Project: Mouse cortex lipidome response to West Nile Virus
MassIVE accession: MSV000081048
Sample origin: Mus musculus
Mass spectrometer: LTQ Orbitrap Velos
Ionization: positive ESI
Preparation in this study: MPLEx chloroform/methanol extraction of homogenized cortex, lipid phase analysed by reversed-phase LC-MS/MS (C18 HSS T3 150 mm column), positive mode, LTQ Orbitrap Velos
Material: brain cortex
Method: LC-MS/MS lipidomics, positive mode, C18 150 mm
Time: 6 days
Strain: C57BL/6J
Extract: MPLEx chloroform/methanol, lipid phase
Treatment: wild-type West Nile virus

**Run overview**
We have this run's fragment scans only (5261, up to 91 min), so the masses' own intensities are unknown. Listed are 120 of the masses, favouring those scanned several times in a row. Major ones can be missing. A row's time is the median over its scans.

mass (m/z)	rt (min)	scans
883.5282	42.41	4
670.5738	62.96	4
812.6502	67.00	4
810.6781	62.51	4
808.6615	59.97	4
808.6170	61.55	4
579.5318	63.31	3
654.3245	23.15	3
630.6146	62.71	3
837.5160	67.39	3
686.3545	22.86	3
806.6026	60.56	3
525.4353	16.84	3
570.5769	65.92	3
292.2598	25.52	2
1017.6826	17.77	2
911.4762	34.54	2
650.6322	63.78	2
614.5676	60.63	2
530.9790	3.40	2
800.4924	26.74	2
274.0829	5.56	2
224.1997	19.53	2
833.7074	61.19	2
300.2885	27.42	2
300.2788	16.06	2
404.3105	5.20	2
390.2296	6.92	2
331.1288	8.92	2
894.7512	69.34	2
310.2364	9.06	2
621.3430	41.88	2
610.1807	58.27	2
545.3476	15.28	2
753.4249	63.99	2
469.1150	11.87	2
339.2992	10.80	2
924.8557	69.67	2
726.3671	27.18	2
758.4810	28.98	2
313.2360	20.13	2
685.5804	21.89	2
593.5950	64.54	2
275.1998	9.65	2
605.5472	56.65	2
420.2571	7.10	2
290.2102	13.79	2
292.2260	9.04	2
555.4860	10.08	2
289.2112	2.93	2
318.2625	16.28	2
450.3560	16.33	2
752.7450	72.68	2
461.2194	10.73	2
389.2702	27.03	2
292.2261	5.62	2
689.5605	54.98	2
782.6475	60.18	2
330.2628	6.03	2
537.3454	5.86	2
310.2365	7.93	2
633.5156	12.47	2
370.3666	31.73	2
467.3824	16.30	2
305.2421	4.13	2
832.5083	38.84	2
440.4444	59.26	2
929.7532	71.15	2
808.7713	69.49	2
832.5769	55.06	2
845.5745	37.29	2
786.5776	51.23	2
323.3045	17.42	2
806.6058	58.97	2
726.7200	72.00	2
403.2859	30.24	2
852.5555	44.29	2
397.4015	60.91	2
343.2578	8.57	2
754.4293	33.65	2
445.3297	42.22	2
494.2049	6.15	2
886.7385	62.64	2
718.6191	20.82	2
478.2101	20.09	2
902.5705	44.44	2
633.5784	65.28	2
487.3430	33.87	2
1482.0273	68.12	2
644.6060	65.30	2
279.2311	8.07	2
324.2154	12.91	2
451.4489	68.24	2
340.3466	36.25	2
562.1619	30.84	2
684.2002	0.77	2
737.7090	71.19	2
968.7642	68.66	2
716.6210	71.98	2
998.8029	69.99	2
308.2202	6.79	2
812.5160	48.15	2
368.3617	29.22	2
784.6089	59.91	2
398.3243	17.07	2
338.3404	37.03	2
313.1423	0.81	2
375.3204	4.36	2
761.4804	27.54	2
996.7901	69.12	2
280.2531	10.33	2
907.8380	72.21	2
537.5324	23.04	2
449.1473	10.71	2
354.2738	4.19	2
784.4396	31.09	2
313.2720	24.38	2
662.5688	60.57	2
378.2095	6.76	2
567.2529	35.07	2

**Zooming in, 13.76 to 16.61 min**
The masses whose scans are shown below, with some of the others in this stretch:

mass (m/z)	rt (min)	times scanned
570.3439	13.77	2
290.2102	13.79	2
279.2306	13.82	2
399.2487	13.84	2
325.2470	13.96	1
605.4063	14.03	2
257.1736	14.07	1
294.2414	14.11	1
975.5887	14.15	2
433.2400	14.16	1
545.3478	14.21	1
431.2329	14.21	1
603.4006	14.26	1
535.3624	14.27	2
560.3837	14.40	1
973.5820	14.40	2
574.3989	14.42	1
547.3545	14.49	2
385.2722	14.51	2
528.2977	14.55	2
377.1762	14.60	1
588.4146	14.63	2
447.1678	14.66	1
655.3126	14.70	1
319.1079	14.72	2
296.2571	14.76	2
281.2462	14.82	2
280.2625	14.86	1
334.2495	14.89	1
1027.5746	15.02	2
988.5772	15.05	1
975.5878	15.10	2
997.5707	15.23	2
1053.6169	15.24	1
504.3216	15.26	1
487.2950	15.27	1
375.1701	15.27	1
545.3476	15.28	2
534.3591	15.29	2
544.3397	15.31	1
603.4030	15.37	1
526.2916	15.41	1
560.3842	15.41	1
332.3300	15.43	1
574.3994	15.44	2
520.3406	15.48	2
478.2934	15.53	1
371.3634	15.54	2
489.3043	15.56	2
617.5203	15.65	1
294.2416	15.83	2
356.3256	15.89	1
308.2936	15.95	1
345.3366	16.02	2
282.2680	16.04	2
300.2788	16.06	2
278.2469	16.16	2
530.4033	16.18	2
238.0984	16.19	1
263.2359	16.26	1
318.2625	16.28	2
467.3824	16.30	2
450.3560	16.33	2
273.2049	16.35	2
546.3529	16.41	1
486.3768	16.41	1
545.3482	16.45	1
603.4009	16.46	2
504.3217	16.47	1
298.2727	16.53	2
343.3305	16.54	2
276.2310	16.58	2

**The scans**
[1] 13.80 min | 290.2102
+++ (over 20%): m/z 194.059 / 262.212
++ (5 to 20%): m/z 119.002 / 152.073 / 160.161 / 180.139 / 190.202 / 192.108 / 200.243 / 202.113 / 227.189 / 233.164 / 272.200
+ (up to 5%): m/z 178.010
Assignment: Best ion formula, uncertain: C18H28NO2+. Much of the strong signal is not assigned to this ion.

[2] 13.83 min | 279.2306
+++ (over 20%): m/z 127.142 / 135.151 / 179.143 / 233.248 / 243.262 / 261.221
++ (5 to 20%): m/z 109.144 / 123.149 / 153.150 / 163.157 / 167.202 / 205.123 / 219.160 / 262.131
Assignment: Ion formula C18H31O2+; adduct and structure open. Much of the strong signal is not assigned to this ion.

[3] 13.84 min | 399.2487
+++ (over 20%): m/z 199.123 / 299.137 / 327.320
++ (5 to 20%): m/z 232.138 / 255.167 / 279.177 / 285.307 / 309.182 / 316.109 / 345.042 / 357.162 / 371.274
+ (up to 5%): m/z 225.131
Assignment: Ion formula C18H40O7P+; adduct and structure open. This scan alone may not settle the call. Much of the strong signal is not assigned to this ion.

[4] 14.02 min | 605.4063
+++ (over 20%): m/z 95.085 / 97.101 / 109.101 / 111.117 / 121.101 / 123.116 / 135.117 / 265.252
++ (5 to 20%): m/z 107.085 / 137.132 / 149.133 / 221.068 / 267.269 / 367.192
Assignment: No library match. Formula: undetermined. By mass alone: 149.133 C11H17+, 137.132 C10H17+, 135.117 C10H15+, 123.116 C9H15+, 121.101 C9H13+, 111.117 C8H15+, 109.101 C8H13+, 107.085 C8H11+, 97.101 C7H13+, 95.085 C7H11+.

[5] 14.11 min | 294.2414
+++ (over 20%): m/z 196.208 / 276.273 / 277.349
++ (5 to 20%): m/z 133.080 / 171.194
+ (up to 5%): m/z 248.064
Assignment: Best ion formula, uncertain: C18H32NO2+. Much of the strong signal is not assigned to this ion.

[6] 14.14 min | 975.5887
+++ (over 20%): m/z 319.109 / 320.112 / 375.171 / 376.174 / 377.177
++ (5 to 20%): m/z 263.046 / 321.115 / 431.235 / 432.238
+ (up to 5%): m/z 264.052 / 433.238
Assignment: Best ion formula, uncertain: C58H87O8P2+. What was isolated is the M+2 isotope of that ion.

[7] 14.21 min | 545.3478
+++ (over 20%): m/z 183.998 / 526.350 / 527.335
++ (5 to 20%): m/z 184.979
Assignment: Best ion formula, uncertain: C31H50N2O4P+. Another ion of the same compound would help confirm this. Much of the strong signal is not assigned to this ion.

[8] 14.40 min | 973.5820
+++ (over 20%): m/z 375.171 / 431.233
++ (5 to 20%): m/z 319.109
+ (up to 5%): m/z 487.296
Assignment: Best ion formula, uncertain: C58H87O8P2+.
Peak formulas, by exact mass: m/z 319.109 C17H20O4P+; m/z 375.171 C21H28O4P+

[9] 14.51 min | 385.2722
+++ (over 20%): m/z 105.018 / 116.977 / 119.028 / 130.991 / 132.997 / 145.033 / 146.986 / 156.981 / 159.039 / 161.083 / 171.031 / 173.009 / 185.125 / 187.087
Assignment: Ion formula C25H37O3+; adduct and structure open. This scan alone may not settle the call. Much of the strong signal is not assigned to this ion.

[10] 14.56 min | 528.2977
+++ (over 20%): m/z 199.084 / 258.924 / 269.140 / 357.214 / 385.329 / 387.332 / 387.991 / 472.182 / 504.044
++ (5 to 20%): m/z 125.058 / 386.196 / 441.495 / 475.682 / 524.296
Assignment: Best ion formula, uncertain: C27H45NO7P+. What was isolated is the M+2 isotope of that ion.

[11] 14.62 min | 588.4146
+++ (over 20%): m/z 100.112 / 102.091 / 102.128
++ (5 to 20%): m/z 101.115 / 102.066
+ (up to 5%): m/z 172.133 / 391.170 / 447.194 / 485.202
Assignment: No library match. Formula: undetermined. By mass alone: 102.128 C6H16N+, 102.091 C5H12NO+, 102.066 C3H8N3O+, 100.112 C6H14N+.

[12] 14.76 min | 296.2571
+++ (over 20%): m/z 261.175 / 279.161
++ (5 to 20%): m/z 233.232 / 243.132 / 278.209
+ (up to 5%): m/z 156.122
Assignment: Best ion formula, uncertain: C18H34NO2+. Much of the strong signal is not assigned to this ion.

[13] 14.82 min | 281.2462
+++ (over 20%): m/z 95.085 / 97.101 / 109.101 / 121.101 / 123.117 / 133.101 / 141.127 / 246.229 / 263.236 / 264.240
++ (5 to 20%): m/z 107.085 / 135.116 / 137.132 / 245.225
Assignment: Ion formula C18H33O2+; adduct and structure open.
Peak formulas, by exact mass: m/z 95.085 C7H11+; m/z 97.101 C7H13+; m/z 107.085 C8H11+; m/z 109.101 C8H13+; m/z 121.101 C9H13+; m/z 123.117 C9H15+; m/z 133.101 C10H13+; m/z 135.116 C10H15+; m/z 137.132 C10H17+; m/z 141.127 C9H17O+; m/z 245.225 C18H29+ loss of 2 H2O; m/z 263.236 C18H31O+ loss of H2O

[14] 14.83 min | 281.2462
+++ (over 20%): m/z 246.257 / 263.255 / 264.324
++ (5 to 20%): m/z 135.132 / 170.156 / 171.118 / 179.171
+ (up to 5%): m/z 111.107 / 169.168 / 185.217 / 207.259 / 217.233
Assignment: Ion formula C18H33O2+; adduct and structure open. This scan alone may not settle the call. Much of the strong signal is not assigned to this ion.

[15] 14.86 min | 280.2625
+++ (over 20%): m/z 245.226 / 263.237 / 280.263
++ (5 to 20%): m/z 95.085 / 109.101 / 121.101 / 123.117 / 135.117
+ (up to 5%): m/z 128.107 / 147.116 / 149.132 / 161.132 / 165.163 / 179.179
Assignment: Ion formula C18H34NO+; adduct and structure open. Likely class: Fatty Acyls.
Peak formulas, by exact mass: m/z 95.085 C7H11+; m/z 109.101 C8H13+; m/z 121.101 C9H13+; m/z 123.117 C9H15+; m/z 128.107 C7H14NO+; m/z 135.117 C10H15+; m/z 147.116 C11H15+; m/z 149.132 C11H17+; m/z 165.163 C12H21+; m/z 179.179 C13H23+; m/z 245.226 C18H29+ loss of H2O + NH3; m/z 263.237 C18H31O+ loss of NH3; m/z 280.263 C18H34NO+ precursor

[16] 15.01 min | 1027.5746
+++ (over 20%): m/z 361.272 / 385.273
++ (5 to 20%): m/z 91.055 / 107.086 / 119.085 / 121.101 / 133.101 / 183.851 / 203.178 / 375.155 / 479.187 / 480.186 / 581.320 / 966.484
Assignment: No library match. Formula: undetermined. By mass alone: 133.101 C10H13+, 121.101 C9H13+, 119.085 C9H11+, 107.086 C8H11+, 91.055 C7H7+.

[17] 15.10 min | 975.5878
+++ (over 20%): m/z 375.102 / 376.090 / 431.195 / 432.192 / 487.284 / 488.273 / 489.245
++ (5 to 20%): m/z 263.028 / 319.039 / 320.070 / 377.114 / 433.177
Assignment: Best ion formula, uncertain: C58H87O8P2+. What was isolated is the M+2 isotope of that ion.

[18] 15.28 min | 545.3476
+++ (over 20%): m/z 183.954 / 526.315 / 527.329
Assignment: Best ion formula, uncertain: C31H50N2O4P+. Another ion of the same compound would help confirm this. Much of the strong signal is not assigned to this ion.

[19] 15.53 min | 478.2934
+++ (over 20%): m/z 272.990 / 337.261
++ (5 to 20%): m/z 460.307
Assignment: Best ion formula, uncertain: C30H40NO4+.
Peak formulas, by exact mass: m/z 337.261 C20H35NO3+•
Ranked candidates for C30H39NO4 [M+H]+: 0.18 Vapiprost, O=C(O)CCC=CCCC1C(OCc2ccc(-c3ccccc3)cc2)CC(O)C1N1CCCCC1; 0.82 other

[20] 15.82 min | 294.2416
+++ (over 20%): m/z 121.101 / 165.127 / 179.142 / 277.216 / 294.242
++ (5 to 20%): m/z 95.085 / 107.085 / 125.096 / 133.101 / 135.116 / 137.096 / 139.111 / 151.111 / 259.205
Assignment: Ion formula C18H32NO2+; adduct and structure open.
Peak formulas, by exact mass: m/z 95.085 C7H11+; m/z 107.085 C8H11+; m/z 121.101 C9H13+; m/z 125.096 C8H13O+; m/z 133.101 C10H13+; m/z 135.116 C10H15+; m/z 137.096 C9H13O+; m/z 139.111 C9H15O+; m/z 151.111 C10H15O+; m/z 165.127 C11H17O+; m/z 179.142 C12H19O+; m/z 259.205 C18H27O+ loss of H2O + NH3; m/z 277.216 C18H29O2+ loss of NH3; m/z 294.242 C18H32NO2+ precursor

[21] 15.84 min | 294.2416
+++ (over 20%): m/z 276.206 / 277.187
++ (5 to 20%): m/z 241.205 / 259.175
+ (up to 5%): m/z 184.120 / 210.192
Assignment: Best ion formula, uncertain: C18H32NO2+. This scan alone may not settle the call. Much of the strong signal is not assigned to this ion.

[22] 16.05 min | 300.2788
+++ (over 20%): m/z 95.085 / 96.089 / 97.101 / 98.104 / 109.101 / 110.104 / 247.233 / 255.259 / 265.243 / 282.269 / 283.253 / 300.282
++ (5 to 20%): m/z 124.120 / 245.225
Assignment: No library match. Formula: undetermined. Losses from the precursor: NH3 to 283.253, H2O to 282.269, H2O + NH3 to 265.243, CH3NO to 255.259. By mass alone: 97.101 C7H13+, 95.085 C7H11+.

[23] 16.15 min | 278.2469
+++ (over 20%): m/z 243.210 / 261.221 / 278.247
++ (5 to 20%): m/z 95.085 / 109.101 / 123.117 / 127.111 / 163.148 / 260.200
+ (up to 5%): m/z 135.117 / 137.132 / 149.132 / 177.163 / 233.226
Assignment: Ion formula C18H32NO+; adduct and structure open.
Peak formulas, by exact mass: m/z 95.085 C7H11+; m/z 109.101 C8H13+; m/z 123.117 C9H15+; m/z 127.111 C8H15O+; m/z 135.117 C10H15+; m/z 137.132 C10H17+; m/z 149.132 C11H17+; m/z 163.148 C12H19+; m/z 177.163 C13H21+; m/z 233.226 C17H29+ loss of CH3NO; m/z 243.210 C18H27+ loss of H2O + NH3; m/z 261.221 C18H29O+ loss of NH3; m/z 278.247 C18H32NO+ precursor

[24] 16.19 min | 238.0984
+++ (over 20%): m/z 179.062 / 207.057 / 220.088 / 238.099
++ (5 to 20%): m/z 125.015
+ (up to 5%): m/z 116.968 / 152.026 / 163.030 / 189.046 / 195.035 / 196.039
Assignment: [M+H]+ of Ketamine (C13H16ClNO); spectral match. c1(Cl)ccccc1C1(NC)CCCCC1=O. Class: Benzenoids / Benzene and substituted derivatives.
Peak formulas, by exact mass: m/z 125.015 C7H6Cl+ chlorobenzyl; m/z 152.026 C8H7ClN+ loss of C5H10O; m/z 163.030 C10H8Cl+ loss of C3H9NO; m/z 179.062 C11H12Cl+ loss of C2H5NO; m/z 189.046 C12H10Cl+; m/z 207.057 C12H12ClO+ loss of CH5N; m/z 220.088 C13H15ClN+ loss of H2O; m/z 238.099 C13H17ClNO+ precursor

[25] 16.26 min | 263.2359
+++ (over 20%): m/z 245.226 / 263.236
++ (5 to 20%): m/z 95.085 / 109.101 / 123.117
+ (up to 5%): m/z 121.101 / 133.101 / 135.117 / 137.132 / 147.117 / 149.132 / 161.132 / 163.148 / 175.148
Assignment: Ion formula C18H31O+; adduct and structure open. Likely class: Fatty Acyls.
Peak formulas, by exact mass: m/z 95.085 C7H11+; m/z 109.101 C8H13+; m/z 121.101 C9H13+; m/z 123.117 C9H15+; m/z 133.101 C10H13+; m/z 135.117 C10H15+; m/z 137.132 C10H17+; m/z 147.117 C11H15+; m/z 149.132 C11H17+; m/z 161.132 C12H17+; m/z 163.148 C12H19+; m/z 175.148 C13H19+ loss of C5H12O; m/z 245.226 C18H29+ loss of H2O; m/z 263.236 C18H31O+ precursor

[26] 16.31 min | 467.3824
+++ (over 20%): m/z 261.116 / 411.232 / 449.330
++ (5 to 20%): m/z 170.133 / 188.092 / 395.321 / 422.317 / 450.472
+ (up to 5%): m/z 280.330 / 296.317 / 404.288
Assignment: Best ion formula, uncertain: C27H51N2O4+. This scan alone may not settle the call. Much of the strong signal is not assigned to this ion.

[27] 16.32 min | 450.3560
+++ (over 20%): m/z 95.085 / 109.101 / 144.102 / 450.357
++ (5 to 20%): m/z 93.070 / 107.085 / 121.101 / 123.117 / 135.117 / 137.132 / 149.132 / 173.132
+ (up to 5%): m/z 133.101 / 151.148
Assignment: Ion formula C27H48NO4+; adduct and structure open.
Peak formulas, by exact mass: m/z 93.070 C7H9+; m/z 95.085 C7H11+; m/z 107.085 C8H11+; m/z 109.101 C8H13+; m/z 121.101 C9H13+; m/z 123.117 C9H15+; m/z 133.101 C10H13+; m/z 135.117 C10H15+; m/z 137.132 C10H17+; m/z 144.102 C7H14NO2+; m/z 149.132 C11H17+; m/z 151.148 C11H19+; m/z 173.132 C13H17+; m/z 450.357 C27H48NO4+ precursor

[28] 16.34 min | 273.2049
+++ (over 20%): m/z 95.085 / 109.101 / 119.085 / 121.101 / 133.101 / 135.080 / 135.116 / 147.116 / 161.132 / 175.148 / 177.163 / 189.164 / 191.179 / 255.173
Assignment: Best ion formula, uncertain: C15H29O4+.
Peak formulas, by exact mass: m/z 95.085 C7H11+; m/z 109.101 C8H13+; m/z 119.085 C9H11+; m/z 121.101 C9H13+; m/z 133.101 C10H13+; m/z 135.080 C9H11O+; m/z 135.116 C10H15+; m/z 147.116 C11H15+; m/z 161.132 C12H17+; m/z 175.148 C13H19+; m/z 177.163 C13H21+; m/z 189.164 C14H21+; m/z 191.179 C14H23+

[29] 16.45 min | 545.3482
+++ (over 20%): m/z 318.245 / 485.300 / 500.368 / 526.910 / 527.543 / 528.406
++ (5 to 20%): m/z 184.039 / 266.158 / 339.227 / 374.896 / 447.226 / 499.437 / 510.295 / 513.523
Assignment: Best ion formula, uncertain: C31H50N2O4P+. Another ion of the same compound would help confirm this.

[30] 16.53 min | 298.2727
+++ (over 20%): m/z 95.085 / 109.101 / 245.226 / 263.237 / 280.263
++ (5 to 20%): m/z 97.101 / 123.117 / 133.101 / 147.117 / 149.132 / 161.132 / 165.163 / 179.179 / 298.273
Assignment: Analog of FA 18:2; mass difference +17.0265, +H3N. Ion formula C18H36NO2+. The link is tentative.
Peak formulas, by exact mass: m/z 95.085 C7H11+; m/z 97.101 C7H13+; m/z 109.101 C8H13+; m/z 123.117 C9H15+; m/z 133.101 C10H13+; m/z 147.117 C11H15+; m/z 149.132 C11H17+; m/z 161.132 C12H17+; m/z 165.163 C12H21+; m/z 179.179 C13H23+; m/z 245.226 C18H29+ loss of 2 H2O + NH3; m/z 263.237 C18H31O+ loss of H2O + NH3; m/z 280.263 C18H34NO+ loss of H2O; m/z 298.273 C18H36NO2+ precursor

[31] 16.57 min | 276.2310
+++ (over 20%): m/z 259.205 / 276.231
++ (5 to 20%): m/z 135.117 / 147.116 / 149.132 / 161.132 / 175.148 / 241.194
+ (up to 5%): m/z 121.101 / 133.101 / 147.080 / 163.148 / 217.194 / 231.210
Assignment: Ion formula C18H30NO+; adduct and structure open.
Peak formulas, by exact mass: m/z 121.101 C9H13+; m/z 133.101 C10H13+; m/z 135.117 C10H15+; m/z 147.080 C10H11O+; m/z 147.116 C11H15+; m/z 149.132 C11H17+; m/z 161.132 C12H17+; m/z 163.148 C12H19+; m/z 175.148 C13H19+; m/z 217.194 C16H25+ loss of C2H5NO; m/z 231.210 C17H27+ loss of CH3NO; m/z 241.194 C18H25+ loss of H2O + NH3; m/z 259.205 C18H27O+ loss of NH3; m/z 276.231 C18H30NO+ precursor

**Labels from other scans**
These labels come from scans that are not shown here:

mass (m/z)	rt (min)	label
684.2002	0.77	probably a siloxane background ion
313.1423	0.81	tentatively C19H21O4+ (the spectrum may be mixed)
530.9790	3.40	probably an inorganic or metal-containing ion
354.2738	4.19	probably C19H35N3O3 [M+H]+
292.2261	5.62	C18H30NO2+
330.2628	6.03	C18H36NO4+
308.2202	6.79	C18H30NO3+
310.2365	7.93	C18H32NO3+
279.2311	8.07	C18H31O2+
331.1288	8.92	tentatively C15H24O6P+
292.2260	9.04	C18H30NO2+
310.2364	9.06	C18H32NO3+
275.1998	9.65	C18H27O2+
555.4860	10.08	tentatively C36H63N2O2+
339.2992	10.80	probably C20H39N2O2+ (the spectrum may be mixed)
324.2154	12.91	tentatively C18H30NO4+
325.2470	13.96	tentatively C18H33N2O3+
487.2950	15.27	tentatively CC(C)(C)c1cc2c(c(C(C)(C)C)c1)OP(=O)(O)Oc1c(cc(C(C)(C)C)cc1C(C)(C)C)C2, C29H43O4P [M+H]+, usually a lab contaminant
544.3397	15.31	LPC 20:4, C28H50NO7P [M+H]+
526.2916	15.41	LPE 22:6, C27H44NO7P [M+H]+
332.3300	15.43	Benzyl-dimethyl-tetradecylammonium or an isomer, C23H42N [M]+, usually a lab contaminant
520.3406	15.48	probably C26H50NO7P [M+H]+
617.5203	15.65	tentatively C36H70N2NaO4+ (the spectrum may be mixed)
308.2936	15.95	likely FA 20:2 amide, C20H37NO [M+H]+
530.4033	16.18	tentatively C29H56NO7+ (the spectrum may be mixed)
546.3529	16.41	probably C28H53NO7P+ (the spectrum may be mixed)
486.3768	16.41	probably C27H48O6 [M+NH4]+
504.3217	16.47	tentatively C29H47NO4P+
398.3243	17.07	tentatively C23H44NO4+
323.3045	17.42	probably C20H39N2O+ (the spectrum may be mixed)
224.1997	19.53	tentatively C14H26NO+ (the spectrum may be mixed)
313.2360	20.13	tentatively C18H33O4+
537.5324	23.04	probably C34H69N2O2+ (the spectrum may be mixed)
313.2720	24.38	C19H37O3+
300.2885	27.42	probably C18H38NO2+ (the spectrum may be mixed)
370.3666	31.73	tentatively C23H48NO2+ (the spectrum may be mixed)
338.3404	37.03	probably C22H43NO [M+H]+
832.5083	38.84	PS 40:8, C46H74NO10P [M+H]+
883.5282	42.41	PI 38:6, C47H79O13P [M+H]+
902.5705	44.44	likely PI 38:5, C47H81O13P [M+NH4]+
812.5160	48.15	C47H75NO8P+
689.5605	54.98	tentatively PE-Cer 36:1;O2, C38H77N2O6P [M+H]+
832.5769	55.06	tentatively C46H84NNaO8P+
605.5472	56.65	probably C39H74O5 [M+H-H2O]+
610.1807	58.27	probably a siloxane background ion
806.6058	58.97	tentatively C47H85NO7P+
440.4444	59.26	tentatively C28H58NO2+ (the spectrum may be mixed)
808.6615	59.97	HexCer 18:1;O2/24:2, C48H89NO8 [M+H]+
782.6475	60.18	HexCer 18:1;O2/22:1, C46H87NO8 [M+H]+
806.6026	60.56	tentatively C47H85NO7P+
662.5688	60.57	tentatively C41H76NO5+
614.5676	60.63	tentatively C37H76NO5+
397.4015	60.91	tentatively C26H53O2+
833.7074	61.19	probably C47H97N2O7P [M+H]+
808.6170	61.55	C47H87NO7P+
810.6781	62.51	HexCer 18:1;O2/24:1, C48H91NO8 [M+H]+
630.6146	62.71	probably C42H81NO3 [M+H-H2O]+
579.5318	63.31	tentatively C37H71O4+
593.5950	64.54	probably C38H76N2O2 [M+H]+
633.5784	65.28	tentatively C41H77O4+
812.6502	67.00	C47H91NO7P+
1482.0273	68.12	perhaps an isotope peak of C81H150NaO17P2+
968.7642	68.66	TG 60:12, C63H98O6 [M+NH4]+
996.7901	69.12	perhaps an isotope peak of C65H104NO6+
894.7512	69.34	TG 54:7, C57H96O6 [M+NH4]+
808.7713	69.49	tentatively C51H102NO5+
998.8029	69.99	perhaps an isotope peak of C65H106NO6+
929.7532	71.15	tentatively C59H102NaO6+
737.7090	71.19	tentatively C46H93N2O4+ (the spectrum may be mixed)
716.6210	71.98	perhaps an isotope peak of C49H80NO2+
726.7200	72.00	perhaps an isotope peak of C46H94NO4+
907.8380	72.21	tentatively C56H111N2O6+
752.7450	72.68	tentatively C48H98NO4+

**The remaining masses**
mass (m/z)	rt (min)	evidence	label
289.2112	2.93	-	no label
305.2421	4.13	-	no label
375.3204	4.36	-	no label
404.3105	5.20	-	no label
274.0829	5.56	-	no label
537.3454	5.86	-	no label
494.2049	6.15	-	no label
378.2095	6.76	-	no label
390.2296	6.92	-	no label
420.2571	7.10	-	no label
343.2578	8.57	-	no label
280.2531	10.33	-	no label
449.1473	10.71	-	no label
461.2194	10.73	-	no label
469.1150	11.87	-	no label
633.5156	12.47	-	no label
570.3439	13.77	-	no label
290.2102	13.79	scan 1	tentatively C18H28NO2+ (the spectrum may be mixed)
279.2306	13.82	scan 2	probably C18H31O2+ (the spectrum may be mixed)
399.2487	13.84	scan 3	probably C18H40O7P+ (the spectrum may be mixed)
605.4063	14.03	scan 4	no label
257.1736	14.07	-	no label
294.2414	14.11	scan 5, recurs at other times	tentatively C18H32NO2+ (the spectrum may be mixed) (perhaps background, or a peak's tail)
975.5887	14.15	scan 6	perhaps an isotope peak of C58H87O8P2+
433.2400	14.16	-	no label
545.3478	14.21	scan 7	tentatively C31H50N2O4P+ (the spectrum may be mixed)
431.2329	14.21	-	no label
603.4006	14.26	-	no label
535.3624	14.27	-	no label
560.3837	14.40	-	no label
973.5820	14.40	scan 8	tentatively C58H87O8P2+
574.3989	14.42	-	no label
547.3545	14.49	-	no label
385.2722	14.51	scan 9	probably C25H37O3+ (the spectrum may be mixed)
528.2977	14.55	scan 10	perhaps an isotope peak of C27H45NO7P+
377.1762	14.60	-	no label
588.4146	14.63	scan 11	no label
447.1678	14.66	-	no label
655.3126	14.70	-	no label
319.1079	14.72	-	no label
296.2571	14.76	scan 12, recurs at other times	tentatively C18H34NO2+ (the spectrum may be mixed) (perhaps background, or a peak's tail)
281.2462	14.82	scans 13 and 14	C18H33O2+
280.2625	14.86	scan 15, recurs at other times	C18H34NO+ (perhaps background, or a peak's tail)
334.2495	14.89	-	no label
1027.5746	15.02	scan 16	no label
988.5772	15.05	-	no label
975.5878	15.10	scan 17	perhaps an isotope peak of C58H87O8P2+
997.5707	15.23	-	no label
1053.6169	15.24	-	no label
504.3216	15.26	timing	probably [M+NH4]+ of the molecule that gives 487.2950 (C29H43O4P), usually a lab contaminant
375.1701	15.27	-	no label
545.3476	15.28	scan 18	tentatively C31H50N2O4P+ (the spectrum may be mixed)
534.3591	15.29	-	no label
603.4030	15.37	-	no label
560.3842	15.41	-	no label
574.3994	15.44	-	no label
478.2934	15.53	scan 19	tentatively C30H40NO4+
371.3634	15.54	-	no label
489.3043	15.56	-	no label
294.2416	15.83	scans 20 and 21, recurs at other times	C18H32NO2+ (perhaps background, or a peak's tail)
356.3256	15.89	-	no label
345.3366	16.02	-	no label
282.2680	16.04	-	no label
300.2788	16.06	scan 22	no label
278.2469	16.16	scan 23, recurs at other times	C18H32NO+ (perhaps background, or a peak's tail)
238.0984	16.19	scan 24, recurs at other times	putatively Ketamine, C13H16ClNO [M+H]+ (perhaps background, or a peak's tail)
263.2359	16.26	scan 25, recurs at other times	C18H31O+ (perhaps background, or a peak's tail)
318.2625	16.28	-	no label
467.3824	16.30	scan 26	tentatively C27H51N2O4+ (the spectrum may be mixed)
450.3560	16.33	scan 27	C27H48NO4+
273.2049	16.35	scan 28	tentatively C15H29O4+
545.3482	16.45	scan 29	tentatively C31H50N2O4P+
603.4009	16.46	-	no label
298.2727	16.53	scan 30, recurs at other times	C18H36NO2+ (perhaps background, or a peak's tail)
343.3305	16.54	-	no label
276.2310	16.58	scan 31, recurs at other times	C18H30NO+ (perhaps background, or a peak's tail)
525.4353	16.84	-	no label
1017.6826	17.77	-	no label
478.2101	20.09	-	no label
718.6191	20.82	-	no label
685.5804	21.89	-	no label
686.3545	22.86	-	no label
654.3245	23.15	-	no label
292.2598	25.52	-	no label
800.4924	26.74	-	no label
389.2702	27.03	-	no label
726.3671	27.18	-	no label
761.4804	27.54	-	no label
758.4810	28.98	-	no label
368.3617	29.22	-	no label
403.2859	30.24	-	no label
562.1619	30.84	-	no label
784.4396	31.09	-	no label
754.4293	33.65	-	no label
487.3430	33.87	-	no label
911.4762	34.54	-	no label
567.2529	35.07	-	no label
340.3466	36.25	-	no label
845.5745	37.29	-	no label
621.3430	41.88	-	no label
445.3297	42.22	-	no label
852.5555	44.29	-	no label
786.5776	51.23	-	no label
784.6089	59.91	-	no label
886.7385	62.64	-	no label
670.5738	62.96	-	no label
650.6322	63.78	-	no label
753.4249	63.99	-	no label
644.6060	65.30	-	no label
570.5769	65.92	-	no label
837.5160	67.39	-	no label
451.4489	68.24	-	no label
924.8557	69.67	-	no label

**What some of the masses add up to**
- At 15.27 min, 2 masses probably come from one molecule, tentatively CC(C)(C)c1cc2c(c(C(C)(C)C)c1)OP(=O)(O)Oc1c(cc(C(C)(C)C)cc1C(C)(C)C)C2 (C29H43O4P), usually a lab contaminant: 487.2950 [M+H]+ and 504.3216 [M+NH4]+.